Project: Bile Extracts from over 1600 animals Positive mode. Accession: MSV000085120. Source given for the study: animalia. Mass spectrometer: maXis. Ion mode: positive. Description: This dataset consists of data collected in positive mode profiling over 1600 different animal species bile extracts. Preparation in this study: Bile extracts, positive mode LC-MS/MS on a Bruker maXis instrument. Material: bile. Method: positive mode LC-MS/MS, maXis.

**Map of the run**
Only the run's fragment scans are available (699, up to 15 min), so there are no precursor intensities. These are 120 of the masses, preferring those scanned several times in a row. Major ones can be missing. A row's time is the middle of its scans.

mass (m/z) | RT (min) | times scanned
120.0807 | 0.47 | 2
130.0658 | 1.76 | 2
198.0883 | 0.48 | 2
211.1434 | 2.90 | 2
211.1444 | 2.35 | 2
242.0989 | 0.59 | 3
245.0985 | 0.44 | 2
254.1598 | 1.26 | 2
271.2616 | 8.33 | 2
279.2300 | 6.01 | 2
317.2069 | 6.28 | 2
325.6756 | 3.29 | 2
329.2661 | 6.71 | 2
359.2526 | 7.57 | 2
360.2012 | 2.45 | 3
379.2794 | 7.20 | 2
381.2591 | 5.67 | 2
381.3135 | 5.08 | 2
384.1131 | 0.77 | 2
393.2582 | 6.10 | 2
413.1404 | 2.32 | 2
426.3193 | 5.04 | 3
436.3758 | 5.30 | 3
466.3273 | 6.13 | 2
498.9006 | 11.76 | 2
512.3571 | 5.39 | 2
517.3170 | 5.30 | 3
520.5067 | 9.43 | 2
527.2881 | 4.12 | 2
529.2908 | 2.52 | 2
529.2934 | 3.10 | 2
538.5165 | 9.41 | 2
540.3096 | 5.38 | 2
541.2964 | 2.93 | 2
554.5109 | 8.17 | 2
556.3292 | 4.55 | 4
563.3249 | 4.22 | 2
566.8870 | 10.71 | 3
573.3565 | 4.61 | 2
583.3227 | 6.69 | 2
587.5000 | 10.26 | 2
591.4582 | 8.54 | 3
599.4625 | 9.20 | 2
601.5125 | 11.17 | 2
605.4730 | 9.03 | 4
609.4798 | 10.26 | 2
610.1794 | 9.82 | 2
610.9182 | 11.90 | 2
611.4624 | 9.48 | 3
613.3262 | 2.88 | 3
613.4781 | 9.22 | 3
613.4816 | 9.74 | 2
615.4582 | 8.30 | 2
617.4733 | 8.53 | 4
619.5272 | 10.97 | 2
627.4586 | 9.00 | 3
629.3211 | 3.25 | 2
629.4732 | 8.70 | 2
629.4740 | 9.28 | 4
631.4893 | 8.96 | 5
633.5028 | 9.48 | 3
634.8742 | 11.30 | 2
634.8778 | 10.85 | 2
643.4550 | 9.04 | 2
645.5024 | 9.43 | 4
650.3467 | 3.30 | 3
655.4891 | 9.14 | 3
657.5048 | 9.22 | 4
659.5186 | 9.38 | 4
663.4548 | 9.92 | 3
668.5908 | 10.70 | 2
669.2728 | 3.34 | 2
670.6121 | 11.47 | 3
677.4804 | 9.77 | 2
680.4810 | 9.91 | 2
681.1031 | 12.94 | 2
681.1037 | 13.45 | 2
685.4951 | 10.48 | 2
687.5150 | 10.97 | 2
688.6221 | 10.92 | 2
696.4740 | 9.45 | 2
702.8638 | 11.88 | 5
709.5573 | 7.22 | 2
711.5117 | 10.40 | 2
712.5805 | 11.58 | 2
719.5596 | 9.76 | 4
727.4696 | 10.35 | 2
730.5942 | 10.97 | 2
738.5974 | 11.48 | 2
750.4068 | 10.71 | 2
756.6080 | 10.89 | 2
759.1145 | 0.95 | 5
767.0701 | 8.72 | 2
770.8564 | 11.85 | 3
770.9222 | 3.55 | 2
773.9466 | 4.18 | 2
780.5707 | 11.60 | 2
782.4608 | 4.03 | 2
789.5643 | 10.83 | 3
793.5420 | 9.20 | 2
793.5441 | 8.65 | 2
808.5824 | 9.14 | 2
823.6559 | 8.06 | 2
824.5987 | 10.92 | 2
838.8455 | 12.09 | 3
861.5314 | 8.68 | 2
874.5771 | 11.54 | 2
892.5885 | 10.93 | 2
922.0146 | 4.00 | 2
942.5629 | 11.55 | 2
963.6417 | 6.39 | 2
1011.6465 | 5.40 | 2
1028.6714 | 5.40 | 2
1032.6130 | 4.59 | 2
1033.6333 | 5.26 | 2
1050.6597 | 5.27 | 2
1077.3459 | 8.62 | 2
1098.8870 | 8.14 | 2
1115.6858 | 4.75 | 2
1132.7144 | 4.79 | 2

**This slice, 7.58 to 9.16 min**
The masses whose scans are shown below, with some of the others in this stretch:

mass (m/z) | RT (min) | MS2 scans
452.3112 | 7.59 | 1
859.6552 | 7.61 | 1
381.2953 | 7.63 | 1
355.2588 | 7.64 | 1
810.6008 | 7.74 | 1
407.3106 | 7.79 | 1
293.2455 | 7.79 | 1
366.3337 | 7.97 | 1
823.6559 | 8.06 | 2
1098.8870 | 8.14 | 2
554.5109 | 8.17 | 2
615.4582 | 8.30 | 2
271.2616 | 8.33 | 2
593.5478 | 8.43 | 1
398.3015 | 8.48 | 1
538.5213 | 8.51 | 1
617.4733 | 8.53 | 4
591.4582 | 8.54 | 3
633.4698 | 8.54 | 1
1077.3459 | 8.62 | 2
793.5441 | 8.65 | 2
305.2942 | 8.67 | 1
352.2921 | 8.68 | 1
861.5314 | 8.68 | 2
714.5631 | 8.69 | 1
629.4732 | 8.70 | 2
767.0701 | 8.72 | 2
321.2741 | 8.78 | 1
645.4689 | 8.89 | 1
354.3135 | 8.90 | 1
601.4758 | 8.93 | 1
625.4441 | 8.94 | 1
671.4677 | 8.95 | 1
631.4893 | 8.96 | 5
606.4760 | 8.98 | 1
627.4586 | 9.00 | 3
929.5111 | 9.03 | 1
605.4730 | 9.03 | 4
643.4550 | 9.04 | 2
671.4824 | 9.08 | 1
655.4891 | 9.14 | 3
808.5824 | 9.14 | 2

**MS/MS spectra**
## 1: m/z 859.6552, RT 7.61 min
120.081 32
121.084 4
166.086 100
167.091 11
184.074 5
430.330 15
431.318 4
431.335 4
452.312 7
Composition C54H87N2O6+; not identified further. (p = 0.98) Class: Carboxylic acids and derivatives.

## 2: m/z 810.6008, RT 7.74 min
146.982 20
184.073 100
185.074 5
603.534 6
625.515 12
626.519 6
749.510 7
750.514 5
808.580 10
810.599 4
Fragment formulas: 603.534 C39H71O4+, 184.073 C5H15NO4P+. Ion C46H85NO8P+, likely [M+H]+ of C46H84NO8P; structure open. (p = 0.94) Class: Glycerophospholipids.

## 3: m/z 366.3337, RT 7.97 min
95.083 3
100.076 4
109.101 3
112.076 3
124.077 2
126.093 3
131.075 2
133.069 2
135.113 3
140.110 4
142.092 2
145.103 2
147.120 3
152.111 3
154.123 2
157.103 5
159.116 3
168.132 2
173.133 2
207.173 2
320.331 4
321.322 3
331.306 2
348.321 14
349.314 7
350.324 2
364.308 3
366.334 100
Losses from the precursor: CH2O2 to 320.331. By mass alone: 126.093 C7H12NO+.

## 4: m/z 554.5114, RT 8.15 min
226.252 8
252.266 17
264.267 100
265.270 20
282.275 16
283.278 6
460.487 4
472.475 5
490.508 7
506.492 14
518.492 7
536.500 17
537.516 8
Assigned product ions: 264.267 C18H34N+, 252.266 C17H34N+. Ion C34H68NO4+, likely [M+H]+ of C34H67NO4; structure open. (p = 0.95) Class: Organooxygen compounds.

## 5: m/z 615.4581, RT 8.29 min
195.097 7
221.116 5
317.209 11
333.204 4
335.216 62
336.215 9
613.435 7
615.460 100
Ion C36H64NaO6+, likely [M+Na]+ of C36H64O6; structure open. (p = 0.92) Class: Fatty Acyls.

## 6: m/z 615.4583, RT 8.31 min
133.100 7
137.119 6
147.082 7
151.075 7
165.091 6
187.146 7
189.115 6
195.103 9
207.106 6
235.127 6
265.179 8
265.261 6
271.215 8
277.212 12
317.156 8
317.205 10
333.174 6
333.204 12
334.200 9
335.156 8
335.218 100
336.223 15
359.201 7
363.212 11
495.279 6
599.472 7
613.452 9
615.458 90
Tentative composition C36H64NaO6+. (p = 0.56)

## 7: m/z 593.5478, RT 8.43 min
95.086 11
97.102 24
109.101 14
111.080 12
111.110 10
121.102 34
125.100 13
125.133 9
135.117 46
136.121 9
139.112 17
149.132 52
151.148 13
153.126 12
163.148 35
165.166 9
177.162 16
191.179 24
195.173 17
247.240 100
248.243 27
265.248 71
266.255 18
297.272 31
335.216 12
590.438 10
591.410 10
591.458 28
Assigned product ions: 247.240 C18H31+, 149.132 C11H17+, 135.117 C10H15+. Composition C38H73O4+; not identified further. (p = 1.00) Class: Fatty Acyls.

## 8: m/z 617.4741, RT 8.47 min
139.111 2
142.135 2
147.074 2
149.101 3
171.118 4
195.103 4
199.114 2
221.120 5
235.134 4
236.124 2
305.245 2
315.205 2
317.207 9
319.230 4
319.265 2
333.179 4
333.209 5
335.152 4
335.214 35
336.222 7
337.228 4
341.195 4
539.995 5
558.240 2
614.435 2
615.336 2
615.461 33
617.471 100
Tentative composition C36H66NaO6+. This spectrum alone may not be enough to confirm it.

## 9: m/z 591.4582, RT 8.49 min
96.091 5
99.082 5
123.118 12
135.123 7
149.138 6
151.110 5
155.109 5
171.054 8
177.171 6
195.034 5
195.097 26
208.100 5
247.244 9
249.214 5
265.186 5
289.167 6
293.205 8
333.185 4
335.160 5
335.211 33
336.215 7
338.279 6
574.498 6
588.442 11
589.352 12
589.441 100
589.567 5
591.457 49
Tentative composition C36H63O6+. This scan alone may not settle the call.

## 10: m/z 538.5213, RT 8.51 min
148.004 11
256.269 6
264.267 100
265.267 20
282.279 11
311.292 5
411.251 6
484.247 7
Candidate ion formulas, none certain: C34H68NO3+, score 0.36. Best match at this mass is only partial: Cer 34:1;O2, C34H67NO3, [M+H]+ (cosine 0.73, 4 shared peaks).

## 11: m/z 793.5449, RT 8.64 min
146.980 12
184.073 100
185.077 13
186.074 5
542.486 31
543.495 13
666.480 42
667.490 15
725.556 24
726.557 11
Tentative composition C42H79N2NaO8P+. This ion alone may not settle the call. (p = 0.56)

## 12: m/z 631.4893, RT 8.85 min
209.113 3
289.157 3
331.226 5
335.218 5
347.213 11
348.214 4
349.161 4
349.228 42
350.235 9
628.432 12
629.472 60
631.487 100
Tentative composition C39H67O6+. This scan alone may not settle the call.

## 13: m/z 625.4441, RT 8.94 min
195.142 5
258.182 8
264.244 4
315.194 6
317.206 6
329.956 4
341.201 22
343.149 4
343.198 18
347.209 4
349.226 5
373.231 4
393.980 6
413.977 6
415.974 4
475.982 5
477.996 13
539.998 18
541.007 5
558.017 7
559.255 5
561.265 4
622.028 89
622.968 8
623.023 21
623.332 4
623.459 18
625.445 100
Tentative composition C39H61O6+. This spectrum alone may not be enough to confirm it. Some main peaks are unassigned, so the spectrum may be mixed.

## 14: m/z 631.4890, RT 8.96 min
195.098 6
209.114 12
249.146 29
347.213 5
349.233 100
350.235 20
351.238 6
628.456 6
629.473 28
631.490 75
Ion C37H68NaO6+, likely [M+Na]+ of C37H68O6; structure open. (p = 0.73)

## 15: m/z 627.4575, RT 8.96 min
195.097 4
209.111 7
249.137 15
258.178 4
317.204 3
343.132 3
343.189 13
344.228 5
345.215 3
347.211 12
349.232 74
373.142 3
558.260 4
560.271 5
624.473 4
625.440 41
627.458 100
Tentative composition C37H64NaO6+. This ion alone may not settle the call. (p = 0.54)

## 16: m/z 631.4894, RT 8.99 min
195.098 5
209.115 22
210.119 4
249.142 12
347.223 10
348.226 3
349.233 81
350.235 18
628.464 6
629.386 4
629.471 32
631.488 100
Ion C37H68NaO6+, likely [M+Na]+ of C37H68O6; structure open. (p = 0.72)

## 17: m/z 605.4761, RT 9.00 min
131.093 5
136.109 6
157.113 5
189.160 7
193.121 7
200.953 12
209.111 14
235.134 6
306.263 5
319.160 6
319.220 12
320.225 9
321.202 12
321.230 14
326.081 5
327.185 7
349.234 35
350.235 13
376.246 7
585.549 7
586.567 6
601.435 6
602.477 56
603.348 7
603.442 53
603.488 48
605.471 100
Tentative composition C35H66NaO6+. This scan alone may not settle the call.

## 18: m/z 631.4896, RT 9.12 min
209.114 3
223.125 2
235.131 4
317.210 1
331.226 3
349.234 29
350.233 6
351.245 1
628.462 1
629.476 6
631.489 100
Ion C37H68NaO6+, likely [M+Na]+ of C37H68O6; structure open. (p = 0.73)

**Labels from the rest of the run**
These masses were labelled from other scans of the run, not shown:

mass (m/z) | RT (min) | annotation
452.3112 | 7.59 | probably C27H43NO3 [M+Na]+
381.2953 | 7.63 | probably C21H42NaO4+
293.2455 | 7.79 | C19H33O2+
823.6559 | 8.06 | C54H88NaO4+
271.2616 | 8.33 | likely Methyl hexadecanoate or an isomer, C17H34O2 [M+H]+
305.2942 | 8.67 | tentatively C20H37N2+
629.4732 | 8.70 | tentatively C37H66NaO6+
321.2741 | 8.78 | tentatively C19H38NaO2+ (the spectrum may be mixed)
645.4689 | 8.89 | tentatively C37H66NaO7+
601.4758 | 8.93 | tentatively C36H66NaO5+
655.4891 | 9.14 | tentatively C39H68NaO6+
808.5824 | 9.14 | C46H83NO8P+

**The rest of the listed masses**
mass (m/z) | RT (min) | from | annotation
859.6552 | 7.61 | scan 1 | C54H87N2O6+
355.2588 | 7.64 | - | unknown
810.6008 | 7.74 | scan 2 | probably C46H84NO8P [M+H]+
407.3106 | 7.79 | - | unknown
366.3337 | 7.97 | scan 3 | unknown
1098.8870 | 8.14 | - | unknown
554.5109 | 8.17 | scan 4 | probably C34H67NO4 [M+H]+
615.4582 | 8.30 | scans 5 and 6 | probably C36H64O6 [M+Na]+
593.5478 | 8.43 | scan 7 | C38H73O4+
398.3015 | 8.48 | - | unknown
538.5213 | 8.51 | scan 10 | unknown
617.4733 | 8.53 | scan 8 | tentatively C36H66NaO6+
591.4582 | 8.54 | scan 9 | tentatively C36H63O6+
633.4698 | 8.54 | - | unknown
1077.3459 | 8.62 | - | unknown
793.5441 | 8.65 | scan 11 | tentatively C42H79N2NaO8P+
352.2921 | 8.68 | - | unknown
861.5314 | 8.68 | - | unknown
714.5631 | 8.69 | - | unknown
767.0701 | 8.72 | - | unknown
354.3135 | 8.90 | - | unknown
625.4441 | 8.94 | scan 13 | tentatively C39H61O6+ (the spectrum may be mixed)
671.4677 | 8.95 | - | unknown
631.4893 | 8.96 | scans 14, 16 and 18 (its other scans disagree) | probably C37H68O6 [M+Na]+
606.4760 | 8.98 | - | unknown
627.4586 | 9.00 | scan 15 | tentatively C37H64NaO6+
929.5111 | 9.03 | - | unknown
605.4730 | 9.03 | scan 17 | tentatively C35H66NaO6+
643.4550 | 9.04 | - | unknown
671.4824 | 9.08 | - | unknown